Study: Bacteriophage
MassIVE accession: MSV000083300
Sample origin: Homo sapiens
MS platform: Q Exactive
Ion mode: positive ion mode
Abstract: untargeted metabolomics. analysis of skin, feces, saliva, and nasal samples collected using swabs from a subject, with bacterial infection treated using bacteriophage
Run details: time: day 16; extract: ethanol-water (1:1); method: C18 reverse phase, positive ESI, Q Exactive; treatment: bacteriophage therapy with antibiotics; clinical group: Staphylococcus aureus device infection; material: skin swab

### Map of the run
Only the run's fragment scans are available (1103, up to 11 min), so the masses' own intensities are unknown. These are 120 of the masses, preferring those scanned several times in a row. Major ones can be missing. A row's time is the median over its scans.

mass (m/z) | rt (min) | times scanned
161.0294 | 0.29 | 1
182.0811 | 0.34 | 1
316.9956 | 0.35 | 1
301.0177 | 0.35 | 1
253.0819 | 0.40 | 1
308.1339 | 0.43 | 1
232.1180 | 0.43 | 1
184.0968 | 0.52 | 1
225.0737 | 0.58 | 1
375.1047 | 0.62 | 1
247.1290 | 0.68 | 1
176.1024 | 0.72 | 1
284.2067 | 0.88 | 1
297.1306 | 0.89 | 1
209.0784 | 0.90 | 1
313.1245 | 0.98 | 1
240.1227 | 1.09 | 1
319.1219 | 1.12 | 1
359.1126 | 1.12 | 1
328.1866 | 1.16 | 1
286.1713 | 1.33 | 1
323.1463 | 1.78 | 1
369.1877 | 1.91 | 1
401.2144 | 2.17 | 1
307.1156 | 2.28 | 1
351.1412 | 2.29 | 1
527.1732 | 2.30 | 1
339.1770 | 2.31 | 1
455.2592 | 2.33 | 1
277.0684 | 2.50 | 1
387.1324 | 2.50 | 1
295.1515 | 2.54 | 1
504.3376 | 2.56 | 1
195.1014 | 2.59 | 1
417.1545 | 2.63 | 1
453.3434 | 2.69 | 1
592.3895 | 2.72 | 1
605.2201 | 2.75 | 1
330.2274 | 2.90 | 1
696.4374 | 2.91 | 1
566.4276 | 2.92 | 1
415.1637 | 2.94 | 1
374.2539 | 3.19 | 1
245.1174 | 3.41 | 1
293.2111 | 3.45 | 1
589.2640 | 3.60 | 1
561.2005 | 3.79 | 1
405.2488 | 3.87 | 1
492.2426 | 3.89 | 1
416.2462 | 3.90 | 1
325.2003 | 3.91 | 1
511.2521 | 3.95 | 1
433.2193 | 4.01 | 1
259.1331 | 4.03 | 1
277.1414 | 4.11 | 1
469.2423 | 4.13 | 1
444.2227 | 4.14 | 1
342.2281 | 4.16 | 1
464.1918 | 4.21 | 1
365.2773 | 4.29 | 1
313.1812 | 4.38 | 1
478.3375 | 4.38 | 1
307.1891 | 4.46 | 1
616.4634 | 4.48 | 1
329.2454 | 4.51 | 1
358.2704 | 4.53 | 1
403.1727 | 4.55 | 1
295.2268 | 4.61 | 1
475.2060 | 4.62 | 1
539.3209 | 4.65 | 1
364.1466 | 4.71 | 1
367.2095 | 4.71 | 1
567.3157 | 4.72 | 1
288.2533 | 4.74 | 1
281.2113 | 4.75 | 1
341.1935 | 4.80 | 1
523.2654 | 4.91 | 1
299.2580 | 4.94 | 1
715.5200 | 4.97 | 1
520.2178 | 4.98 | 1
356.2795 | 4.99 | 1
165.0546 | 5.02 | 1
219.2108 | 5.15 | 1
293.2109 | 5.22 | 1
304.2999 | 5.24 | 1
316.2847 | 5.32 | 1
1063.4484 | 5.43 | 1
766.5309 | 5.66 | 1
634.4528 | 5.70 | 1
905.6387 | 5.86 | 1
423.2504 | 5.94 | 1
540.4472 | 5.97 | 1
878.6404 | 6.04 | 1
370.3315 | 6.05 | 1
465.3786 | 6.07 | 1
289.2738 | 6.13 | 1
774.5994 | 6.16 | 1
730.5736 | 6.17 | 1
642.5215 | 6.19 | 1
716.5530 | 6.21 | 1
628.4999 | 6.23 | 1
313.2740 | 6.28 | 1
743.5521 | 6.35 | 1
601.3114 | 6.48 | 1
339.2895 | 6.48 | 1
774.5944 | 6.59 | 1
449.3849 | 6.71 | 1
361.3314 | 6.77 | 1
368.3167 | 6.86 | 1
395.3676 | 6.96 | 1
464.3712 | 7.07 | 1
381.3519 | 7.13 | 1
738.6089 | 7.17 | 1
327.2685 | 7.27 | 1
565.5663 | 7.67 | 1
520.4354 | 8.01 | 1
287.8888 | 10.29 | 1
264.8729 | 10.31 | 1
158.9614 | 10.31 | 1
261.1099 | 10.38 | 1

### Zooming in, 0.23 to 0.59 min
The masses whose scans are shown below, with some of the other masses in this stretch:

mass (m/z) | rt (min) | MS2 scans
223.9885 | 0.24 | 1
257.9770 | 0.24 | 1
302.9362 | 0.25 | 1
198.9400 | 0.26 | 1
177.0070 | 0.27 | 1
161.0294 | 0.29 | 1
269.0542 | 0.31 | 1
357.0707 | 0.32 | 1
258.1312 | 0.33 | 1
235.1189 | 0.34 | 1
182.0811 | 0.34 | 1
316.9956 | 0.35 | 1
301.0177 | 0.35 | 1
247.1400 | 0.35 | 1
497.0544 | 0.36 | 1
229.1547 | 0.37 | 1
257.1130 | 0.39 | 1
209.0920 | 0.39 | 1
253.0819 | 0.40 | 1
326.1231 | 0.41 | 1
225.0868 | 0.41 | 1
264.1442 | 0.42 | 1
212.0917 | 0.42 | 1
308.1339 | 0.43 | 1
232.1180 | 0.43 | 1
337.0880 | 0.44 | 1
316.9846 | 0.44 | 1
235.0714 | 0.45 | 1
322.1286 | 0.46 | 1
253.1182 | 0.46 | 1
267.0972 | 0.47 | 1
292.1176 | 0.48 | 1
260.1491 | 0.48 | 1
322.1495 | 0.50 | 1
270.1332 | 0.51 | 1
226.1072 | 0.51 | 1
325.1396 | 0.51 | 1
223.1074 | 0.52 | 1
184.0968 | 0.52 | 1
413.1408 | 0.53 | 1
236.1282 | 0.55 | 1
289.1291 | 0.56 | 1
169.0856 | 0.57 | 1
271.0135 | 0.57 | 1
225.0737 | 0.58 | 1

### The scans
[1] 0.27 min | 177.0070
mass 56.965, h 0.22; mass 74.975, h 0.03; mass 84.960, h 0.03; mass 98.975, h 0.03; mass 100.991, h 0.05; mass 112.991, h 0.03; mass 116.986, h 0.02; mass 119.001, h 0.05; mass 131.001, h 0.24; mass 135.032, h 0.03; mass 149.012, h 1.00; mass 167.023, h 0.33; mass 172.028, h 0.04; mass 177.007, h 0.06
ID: Probably not a sample metabolite as such: calcium adduct ion, CaC4H9O5+.

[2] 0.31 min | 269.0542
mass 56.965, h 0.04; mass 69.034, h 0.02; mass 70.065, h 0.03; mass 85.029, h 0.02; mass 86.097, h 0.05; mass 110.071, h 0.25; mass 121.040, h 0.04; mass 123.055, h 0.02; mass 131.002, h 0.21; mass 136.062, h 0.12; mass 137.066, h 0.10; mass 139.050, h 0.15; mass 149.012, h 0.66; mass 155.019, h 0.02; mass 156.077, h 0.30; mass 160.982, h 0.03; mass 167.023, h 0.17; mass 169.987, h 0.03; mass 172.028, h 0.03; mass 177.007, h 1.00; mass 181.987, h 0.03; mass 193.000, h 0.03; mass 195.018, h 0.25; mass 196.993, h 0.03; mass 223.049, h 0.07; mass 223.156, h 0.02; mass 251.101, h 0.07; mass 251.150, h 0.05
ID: Likely metal adduct ion.

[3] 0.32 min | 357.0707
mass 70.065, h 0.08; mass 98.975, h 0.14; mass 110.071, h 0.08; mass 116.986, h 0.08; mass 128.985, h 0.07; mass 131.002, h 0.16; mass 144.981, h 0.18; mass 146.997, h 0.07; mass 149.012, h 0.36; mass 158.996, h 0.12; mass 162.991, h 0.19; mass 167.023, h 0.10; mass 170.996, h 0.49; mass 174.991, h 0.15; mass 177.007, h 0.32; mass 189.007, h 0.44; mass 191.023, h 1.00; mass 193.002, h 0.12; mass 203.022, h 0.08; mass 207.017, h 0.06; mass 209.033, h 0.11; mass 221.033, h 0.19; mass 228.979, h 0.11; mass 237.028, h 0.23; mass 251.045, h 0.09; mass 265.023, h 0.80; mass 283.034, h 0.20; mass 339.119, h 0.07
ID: Likely metal adduct ion.

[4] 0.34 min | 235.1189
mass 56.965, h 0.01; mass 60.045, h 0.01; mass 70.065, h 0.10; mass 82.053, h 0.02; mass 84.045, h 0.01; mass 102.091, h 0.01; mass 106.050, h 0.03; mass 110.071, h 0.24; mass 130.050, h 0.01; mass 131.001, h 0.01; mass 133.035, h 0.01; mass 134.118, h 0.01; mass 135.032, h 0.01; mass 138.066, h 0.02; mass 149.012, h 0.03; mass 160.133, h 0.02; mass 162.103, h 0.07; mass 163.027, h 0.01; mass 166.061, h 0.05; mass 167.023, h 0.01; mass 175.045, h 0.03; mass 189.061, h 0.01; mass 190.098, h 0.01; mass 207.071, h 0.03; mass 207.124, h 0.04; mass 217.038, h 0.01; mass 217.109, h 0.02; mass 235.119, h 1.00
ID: Ion formula C11H15N4O2+; adduct and structure open. Likely class: Carboxylic acids and derivatives.
Annotated peaks:
  235.119 C11H15N4O2+ (precursor)
  217.109 C11H13N4O+ (loss of H2O)
  207.124 C10H15N4O+ (loss of CO)
  166.061 C7H8N3O2+ (loss of C4H7N)
  162.103 C9H12N3+ (loss of C2H3NO2)
  138.066 C6H8N3O+ (loss of C5H7NO)
  110.071 C5H8N3+
  84.045 C4H6NO+
  70.065 C4H8N+
  60.045 C2H6NO+

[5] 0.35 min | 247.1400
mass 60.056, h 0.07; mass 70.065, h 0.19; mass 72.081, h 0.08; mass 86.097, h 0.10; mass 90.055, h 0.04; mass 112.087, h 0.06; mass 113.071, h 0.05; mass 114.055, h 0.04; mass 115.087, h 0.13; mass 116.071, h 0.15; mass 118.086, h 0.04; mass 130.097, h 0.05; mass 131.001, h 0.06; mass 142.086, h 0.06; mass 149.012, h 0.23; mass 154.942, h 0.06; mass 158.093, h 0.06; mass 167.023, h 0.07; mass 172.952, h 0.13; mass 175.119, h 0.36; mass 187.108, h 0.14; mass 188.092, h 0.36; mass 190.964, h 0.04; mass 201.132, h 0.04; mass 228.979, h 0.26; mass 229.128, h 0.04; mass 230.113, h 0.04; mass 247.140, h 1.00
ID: Ion C9H19N4O4+, likely [M+H]+ of C9H18N4O4; structure open. Likely class: Carboxylic acids and derivatives.
Candidates for C9H18N4O4 [M+H]+, with the chance of each:
  0.19 CC(O)C(=O)NC(CCCNC(=N)N)C(=O)O (in silico)
  0.81 other
Annotated peaks:
  247.140 C9H19N4O4+ (precursor)
  230.113 C9H16N3O4+ (loss of NH3)
  188.092 C8H14NO4+ (loss of CH5N3)
  187.108 C8H15N2O3+ (loss of CH4N2O)
  175.119 C6H15N4O2+ (loss of C3H4O2)
  158.093 C6H12N3O2+ (loss of C3H7NO2)
  142.086 C7H12NO2+
  130.097 C5H12N3O+
  118.086 C5H12NO2+
  116.071 C5H10NO2+
  115.087 C5H11N2O+
  114.055 C5H8NO2+
  113.071 C5H9N2O+
  112.087 C5H10N3+
  90.055 C3H8NO2+
  86.097 C5H12N+
  72.081 C4H10N+
  70.065 C4H8N+

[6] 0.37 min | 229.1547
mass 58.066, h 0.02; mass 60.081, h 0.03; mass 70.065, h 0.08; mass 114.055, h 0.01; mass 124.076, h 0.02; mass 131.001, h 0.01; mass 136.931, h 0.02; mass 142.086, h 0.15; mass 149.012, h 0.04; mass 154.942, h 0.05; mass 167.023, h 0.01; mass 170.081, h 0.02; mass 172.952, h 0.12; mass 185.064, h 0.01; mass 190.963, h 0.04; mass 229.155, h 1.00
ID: Ion formula probably C11H21N2O3+. Likely class: Carboxylic acids and derivatives.
Candidates for C11H20N2O3 [M]+, with the chance of each:
  0.24 Tmap, CC(C(=O)N1CCCC1C(=O)[O-])[N+](C)(C)C
  0.76 other
Annotated peaks:
  229.155 C11H21N2O3+ (precursor)
  170.081 C8H12NO3+ (loss of C3H9N)
  142.086 C7H12NO2+ (loss of C4H9NO)
  124.076 C7H10NO+
  114.055 C5H8NO2+
  70.065 C4H8N+
  60.081 C3H10N+
  58.066 C3H8N+

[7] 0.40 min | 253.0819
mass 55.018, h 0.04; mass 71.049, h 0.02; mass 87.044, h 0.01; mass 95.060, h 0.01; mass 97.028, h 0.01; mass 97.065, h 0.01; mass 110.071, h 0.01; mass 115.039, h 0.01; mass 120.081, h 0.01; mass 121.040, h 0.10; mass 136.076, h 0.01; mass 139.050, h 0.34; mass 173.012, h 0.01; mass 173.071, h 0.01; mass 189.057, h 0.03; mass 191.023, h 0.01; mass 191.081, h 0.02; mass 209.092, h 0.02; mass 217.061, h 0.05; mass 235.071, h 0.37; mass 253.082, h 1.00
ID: Ion formula probably C11H13N2O5+.
Annotated peaks:
  253.082 C11H13N2O5+ (precursor)
  235.071 C11H11N2O4+ (loss of H2O)
  217.061 C11H9N2O3+ (loss of 2 H2O)
  209.092 C10H13N2O3+ (loss of CO2)
  191.081 C10H11N2O2+ (loss of CH2O3)
  139.050 C6H7N2O2+
  121.040 C6H5N2O+
  71.049 C4H7O+
  55.018 C3H3O+

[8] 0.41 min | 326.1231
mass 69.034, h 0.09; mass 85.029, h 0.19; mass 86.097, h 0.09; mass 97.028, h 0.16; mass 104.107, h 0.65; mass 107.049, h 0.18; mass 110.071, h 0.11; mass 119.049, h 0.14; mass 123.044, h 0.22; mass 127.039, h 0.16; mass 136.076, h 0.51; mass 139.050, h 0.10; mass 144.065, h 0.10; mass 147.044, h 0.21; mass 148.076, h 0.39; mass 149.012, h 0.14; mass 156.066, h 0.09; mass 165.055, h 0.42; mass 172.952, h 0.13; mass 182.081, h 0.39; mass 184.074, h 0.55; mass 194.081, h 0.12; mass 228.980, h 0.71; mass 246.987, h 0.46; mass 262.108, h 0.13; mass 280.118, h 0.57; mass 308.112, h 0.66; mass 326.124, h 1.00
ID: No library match. No formula scored well. Losses from the precursor: H2O to 308.112, CH2O2 to 280.118, CH2O2 + H2O to 262.108, C8H13NO5 to 123.044. Fragments with one fitting formula: 156.066 C7H10NO3+, 144.065 C6H10NO3+, 139.050 C6H7N2O2+, 136.076 C8H10NO+, 127.039 C6H7O3+, 123.044 C7H7O2+, 110.071 C5H8N3+, 107.049 C7H7O+, 104.107 C5H14NO+, 97.028 C5H5O2+, 86.097 C5H12N+, 85.029 C4H5O2+, 69.034 C4H5O+. Often a marker: 136.076 (tyrosine immonium), 110.071 (histidine immonium), 104.107 (choline); isomers are possible.

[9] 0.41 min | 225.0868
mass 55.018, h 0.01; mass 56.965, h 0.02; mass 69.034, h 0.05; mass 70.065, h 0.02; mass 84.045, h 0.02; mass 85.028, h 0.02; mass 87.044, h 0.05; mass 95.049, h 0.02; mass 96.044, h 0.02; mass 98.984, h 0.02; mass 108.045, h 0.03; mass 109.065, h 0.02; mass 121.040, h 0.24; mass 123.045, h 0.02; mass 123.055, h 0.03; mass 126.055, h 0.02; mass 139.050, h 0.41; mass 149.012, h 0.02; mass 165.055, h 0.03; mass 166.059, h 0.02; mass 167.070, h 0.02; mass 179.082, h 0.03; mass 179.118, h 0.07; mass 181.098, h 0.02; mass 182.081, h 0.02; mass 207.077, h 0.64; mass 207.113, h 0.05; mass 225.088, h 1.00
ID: Ion formula C10H13N2O4+; adduct and structure open.
Annotated peaks:
  225.088 C10H13N2O4+ (precursor)
  207.077 C10H11N2O3+ (loss of H2O)
  179.082 C9H11N2O2+ (loss of CH2O2)
  165.055 C9H9O3+ (loss of CH4N2O)
  139.050 C6H7N2O2+ (loss of C4H6O2)
  123.055 C6H7N2O+
  121.040 C6H5N2O+
  108.045 C6H6NO+
  87.044 C4H7O2+
  69.034 C4H5O+

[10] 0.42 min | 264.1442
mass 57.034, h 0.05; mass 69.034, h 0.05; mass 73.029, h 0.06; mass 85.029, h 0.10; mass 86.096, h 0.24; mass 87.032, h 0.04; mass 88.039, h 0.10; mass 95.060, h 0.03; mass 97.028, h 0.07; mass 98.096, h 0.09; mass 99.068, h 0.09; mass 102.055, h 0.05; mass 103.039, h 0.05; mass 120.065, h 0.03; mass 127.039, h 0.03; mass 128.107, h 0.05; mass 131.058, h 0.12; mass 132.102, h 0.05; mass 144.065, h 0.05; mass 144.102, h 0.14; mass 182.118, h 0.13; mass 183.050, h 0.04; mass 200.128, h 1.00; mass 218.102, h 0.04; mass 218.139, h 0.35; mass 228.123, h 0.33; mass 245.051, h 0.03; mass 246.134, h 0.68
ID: Ion C11H22NO6+, likely [M+H]+ of C11H21NO6; structure open. Likely class: Carboxylic acids and derivatives.
Candidates for C11H21NO6 [M+H]+, with the chance of each:
  0.19 CC(C)CC(NCC(=O)C(O)C(O)CO)C(=O)O
  0.06 CC(C)CC(NCC1(O)OCC(O)C1O)C(=O)O (in silico)
  0.75 other
Annotated peaks:
  246.134 C11H20NO5+ (loss of H2O)
  228.123 C11H18NO4+ (loss of 2 H2O)
  218.139 C10H20NO4+ (loss of CH2O2)
  218.102 C9H16NO5+ (loss of C2H6O)
  200.128 C10H18NO3+ (loss of CH2O2 + H2O)
  182.118 C10H16NO2+
  144.102 C7H14NO2+
  144.065 C6H10NO3+
  132.102 C6H14NO2+
  128.107 C7H14NO+
  103.039 C4H7O3+
  102.055 C4H8NO2+
  98.096 C6H12N+
  97.028 C5H5O2+
  88.039 C3H6NO2+
  86.096 C5H12N+
  85.029 C4H5O2+
  73.029 C3H5O2+
  69.034 C4H5O+
  57.034 C3H5O+

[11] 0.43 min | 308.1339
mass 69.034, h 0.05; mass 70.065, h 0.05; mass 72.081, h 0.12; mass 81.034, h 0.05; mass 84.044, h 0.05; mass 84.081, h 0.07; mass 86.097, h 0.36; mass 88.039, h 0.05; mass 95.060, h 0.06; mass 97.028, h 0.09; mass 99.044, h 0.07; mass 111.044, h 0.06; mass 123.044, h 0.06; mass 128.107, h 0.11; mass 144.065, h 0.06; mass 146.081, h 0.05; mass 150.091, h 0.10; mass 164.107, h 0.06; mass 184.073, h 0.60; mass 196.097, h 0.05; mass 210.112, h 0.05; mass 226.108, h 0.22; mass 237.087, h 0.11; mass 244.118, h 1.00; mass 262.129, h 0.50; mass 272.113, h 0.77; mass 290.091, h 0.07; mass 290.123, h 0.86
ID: Ion C12H22NO8+; neutral C12H21NO8, RDBE 3; structure open.
Annotated peaks:
  290.123 C12H20NO7+ (loss of H2O)
  272.113 C12H18NO6+ (loss of 2 H2O)
  262.129 C11H20NO6+ (loss of CH2O2)
  244.118 C11H18NO5+ (loss of CH2O2 + H2O)
  226.108 C11H16NO4+
  210.112 C11H16NO3+
  196.097 C10H14NO3+
  164.107 C10H14NO+
  150.091 C9H12NO+
  146.081 C6H12NO3+
  144.065 C6H10NO3+
  128.107 C7H14NO+
  123.044 C7H7O2+
  111.044 C6H7O2+
  99.044 C5H7O2+
  97.028 C5H5O2+
  88.039 C3H6NO2+
  86.097 C5H12N+
  84.081 C5H10N+
  84.044 C4H6NO+
  81.034 C5H5O+
  72.081 C4H10N+
  70.065 C4H8N+
  69.034 C4H5O+

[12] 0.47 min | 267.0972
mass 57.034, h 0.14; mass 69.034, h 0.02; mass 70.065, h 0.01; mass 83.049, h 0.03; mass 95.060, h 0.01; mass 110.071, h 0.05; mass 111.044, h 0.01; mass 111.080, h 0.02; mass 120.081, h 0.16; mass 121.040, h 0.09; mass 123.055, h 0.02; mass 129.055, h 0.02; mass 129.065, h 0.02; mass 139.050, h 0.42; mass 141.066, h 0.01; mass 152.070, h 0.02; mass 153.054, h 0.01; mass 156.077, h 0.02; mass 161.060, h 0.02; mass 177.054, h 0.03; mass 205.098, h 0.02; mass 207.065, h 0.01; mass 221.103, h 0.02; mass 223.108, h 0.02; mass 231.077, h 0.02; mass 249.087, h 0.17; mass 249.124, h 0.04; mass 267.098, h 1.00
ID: Ion formula C12H15N2O5+; adduct and structure open.
Annotated peaks:
  267.098 C12H15N2O5+ (precursor)
  249.087 C12H13N2O4+ (loss of H2O)
  231.077 C12H11N2O3+ (loss of 2 H2O)
  205.098 C11H13N2O2+ (loss of CH2O3)
  177.054 C10H9O3+ (loss of C2H6N2O2)
  139.050 C6H7N2O2+
  129.065 C5H9N2O2+
  123.055 C6H7N2O+
  121.040 C6H5N2O+
  120.081 C8H10N+
  83.049 C5H7O+
  69.034 C4H5O+
  57.034 C3H5O+

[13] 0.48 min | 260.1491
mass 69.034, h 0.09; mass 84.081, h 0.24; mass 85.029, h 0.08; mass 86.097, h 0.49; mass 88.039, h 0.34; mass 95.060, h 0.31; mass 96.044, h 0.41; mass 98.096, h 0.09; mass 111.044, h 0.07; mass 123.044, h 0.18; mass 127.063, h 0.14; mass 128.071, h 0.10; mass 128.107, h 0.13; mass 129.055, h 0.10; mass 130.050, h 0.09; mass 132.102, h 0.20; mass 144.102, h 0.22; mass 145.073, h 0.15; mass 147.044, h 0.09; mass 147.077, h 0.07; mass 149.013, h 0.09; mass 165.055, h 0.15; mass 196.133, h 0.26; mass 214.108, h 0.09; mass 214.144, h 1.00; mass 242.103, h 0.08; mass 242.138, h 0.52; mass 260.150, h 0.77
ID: Ion C12H22NO5+, likely [M+H]+ of C12H21NO5; structure open. Likely class: Carboxylic acids and derivatives.
Annotated peaks:
  260.150 C12H22NO5+ (precursor)
  242.138 C12H20NO4+ (loss of H2O)
  214.144 C11H20NO3+ (loss of CH2O2)
  214.108 C10H16NO4+ (loss of C2H6O)
  196.133 C11H18NO2+ (loss of CH2O2 + H2O)
  165.055 C9H9O3+
  147.044 C9H7O2+
  144.102 C7H14NO2+
  132.102 C6H14NO2+
  130.050 C5H8NO3+
  129.055 C6H9O3+
  128.107 C7H14NO+
  128.071 C6H10NO2+
  123.044 C7H7O2+
  111.044 C6H7O2+
  98.096 C6H12N+
  96.044 C5H6NO+
  88.039 C3H6NO2+
  86.097 C5H12N+
  85.029 C4H5O2+
  84.081 C5H10N+
  69.034 C4H5O+

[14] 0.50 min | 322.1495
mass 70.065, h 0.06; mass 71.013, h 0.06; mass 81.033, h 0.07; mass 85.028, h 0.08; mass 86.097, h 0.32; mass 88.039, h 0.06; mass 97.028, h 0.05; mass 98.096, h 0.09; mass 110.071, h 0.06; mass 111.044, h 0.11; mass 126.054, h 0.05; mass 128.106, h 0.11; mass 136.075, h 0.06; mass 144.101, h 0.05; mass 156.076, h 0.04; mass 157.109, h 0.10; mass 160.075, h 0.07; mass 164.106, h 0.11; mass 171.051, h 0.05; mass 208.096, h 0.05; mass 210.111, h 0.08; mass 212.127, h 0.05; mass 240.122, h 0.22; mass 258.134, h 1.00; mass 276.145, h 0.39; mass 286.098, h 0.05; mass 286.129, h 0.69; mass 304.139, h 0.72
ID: Level 3: related to the [M+H]+ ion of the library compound, CC(C)(C)C(N)C(=O)OCC(=O)C(O)C(O)C(O)CO, with +CO (+27.9949 Da). Likely C13H23NO8, observed as [M+H]+. Treat the relationship as a lead only.
Annotated peaks:
  304.139 C13H22NO7+ (loss of H2O)
  286.129 C13H20NO6+ (loss of 2 H2O)
  276.145 C12H22NO6+ (loss of CH2O2)
  258.134 C12H20NO5+ (loss of CH2O2 + H2O)
  240.122 C12H18NO4+
  164.106 C10H14NO+
  144.101 C7H14NO2+
  128.106 C7H14NO+
  98.096 C6H12N+
  97.028 C5H5O2+
  86.097 C5H12N+
  85.028 C4H5O2+

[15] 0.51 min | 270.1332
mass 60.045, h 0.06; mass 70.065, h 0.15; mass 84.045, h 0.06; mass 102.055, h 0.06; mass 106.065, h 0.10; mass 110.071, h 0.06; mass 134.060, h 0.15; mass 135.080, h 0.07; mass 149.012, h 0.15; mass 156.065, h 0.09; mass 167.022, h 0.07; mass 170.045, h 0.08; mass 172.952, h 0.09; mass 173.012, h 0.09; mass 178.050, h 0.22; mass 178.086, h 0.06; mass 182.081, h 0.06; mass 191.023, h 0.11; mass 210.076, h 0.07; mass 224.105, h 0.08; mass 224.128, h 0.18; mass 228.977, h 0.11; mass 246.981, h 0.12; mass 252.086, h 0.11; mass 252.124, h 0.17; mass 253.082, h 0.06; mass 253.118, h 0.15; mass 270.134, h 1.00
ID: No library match. Formula candidates: C13H20NO5+, score 0.73. If right, neutral C13H19NO5, [M+H]+. Under C13H20NO5+: assigned product ions: 252.124 C13H18NO4+, 224.128 C12H18NO3+, 210.076 C10H12NO4+, 182.081 C9H12NO3+, 178.086 C10H12NO2+, 170.045 C7H8NO4+, 156.065 C7H10NO3+, 135.080 C9H11O+, 134.060 C8H8NO+, 106.065 C7H8N+, 102.055 C4H8NO2+, 84.045 C4H6NO+, 70.065 C4H8N+, 60.045 C2H6NO+. Losses from the precursor: CH2O2 to 224.128.

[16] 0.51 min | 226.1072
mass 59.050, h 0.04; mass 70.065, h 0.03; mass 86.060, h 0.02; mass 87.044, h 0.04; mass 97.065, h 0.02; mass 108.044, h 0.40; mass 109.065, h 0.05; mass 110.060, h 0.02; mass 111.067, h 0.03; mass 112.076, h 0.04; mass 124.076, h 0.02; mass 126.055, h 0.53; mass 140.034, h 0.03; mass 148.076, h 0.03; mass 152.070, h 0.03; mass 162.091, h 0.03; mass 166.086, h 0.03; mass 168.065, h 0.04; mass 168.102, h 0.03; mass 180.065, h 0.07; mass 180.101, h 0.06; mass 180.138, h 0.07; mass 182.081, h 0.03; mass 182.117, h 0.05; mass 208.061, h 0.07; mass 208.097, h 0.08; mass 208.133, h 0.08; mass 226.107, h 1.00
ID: Ion C11H16NO4+, likely [M+H]+ of C11H15NO4; structure open.
Annotated peaks:
  226.107 C11H16NO4+ (precursor)
  208.097 C11H14NO3+ (loss of H2O)
  182.117 C10H16NO2+ (loss of CO2)
  182.081 C9H12NO3+ (loss of C2H4O)
  180.065 C9H10NO3+ (loss of C2H6O)
  168.102 C9H14NO2+ (loss of C2H2O2)
  168.065 C8H10NO3+ (loss of C3H6O)
  166.086 C9H12NO2+ (loss of C2H4O2)
  162.091 C10H12NO+ (loss of CH2O2 + H2O)
  152.070 C8H10NO2+ (loss of C3H6O2)
  148.076 C9H10NO+ (loss of C2H6O3)
  140.034 C6H6NO3+ (loss of C5H10O)
  126.055 C6H8NO2+
  124.076 C7H10NO+
  112.076 C6H10NO+
  110.060 C6H8NO+
  109.065 C7H9O+
  108.044 C6H6NO+
  97.065 C6H9O+
  87.044 C4H7O2+
  86.060 C4H8NO+
  70.065 C4H8N+
  59.050 C3H7O+

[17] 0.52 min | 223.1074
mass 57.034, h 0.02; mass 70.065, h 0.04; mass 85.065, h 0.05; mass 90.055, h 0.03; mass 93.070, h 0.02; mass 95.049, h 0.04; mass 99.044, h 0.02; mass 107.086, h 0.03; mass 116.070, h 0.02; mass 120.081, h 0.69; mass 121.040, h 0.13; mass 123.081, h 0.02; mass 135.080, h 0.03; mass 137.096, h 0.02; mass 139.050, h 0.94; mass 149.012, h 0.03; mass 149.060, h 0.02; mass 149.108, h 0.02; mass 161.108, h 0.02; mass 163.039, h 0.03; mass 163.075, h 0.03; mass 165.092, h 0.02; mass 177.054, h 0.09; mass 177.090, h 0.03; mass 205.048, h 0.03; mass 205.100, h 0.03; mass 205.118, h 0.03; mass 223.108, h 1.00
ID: Ion C11H15N2O3+, likely [M+H]+ of C11H14N2O3; structure open. Likely class: Carboxylic acids and derivatives.
Candidates for C11H14N2O3 [M+H]+, with the chance of each:
  0.25 Glycyl-phenylalanine, NCC(=O)NC(Cc1ccccc1)C(=O)O
  0.03 2-(pentanoylamino)pyridine-3-carboxylic acid, CCCCC(=O)Nc1ncccc1C(=O)O
  0.72 other
Annotated peaks:
  223.108 C11H15N2O3+ (precursor)
  177.054 C10H9O3+ (loss of CH6N2)
  139.050 C6H7N2O2+ (loss of C5H8O)
  121.040 C6H5N2O+
  120.081 C8H10N+
  85.065 C5H9O+
  70.065 C4H8N+

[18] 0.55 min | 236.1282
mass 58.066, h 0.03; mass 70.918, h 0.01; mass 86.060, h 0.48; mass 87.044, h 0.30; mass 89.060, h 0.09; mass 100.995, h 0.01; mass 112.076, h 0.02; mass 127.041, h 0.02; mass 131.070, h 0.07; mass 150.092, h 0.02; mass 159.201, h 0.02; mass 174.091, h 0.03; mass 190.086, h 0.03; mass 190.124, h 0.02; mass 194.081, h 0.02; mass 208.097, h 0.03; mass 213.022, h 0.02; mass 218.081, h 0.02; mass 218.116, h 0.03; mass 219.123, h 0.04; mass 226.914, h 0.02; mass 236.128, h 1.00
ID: Ion C13H18NO3+, likely [M+H]+ of C13H17NO3; structure open. Likely class: Carboxylic acids and derivatives.
Annotated peaks:
  236.128 C13H18NO3+ (precursor)
  208.097 C11H14NO3+ (loss of C2H4)
  190.086 C11H12NO2+ (loss of C2H6O)
  174.091 C11H12NO+ (loss of C2H6O2)
  150.092 C9H12NO+ (loss of C4H6O2)
  131.070 C6H11O3+
  87.044 C4H7O2+
  86.060 C4H8NO+
  58.066 C3H8N+

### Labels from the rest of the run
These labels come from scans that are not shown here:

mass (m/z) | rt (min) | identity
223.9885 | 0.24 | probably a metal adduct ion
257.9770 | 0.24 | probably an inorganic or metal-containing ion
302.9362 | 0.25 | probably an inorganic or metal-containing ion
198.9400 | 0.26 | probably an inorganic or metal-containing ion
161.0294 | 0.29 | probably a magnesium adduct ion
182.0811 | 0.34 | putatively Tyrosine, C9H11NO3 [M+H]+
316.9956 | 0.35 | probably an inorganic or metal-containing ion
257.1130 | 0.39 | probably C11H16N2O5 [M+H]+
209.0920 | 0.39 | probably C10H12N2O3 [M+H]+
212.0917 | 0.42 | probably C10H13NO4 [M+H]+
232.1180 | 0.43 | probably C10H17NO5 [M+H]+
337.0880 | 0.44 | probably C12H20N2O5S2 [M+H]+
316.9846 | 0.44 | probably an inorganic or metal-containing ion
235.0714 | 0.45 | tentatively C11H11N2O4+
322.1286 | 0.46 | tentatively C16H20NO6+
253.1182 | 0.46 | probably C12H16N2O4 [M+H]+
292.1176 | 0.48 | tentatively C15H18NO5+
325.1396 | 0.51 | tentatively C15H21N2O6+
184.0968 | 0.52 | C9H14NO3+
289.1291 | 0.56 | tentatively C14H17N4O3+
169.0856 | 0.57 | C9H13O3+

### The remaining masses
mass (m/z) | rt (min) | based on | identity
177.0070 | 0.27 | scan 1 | probably a calcium adduct ion
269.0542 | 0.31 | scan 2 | probably a metal adduct ion
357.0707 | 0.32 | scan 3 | probably a metal adduct ion
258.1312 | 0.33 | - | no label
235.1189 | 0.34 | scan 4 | C11H15N4O2+
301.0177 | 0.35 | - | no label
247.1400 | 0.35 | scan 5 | probably C9H18N4O4 [M+H]+
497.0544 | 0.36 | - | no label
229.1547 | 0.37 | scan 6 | tentatively C11H21N2O3+
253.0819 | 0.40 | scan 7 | tentatively C11H13N2O5+
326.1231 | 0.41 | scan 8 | no label
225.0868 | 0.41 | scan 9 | C10H13N2O4+
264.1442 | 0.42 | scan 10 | probably C11H21NO6 [M+H]+
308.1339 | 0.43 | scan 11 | C12H22NO8+
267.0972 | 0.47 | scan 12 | C12H15N2O5+
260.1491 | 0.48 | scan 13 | probably C12H21NO5 [M+H]+
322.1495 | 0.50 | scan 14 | probably C13H23NO8 [M+H]+
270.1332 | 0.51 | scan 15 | no label
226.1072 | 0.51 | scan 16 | probably C11H15NO4 [M+H]+
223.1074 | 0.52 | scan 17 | probably C11H14N2O3 [M+H]+
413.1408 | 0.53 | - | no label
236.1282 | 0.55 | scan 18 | probably C13H17NO3 [M+H]+
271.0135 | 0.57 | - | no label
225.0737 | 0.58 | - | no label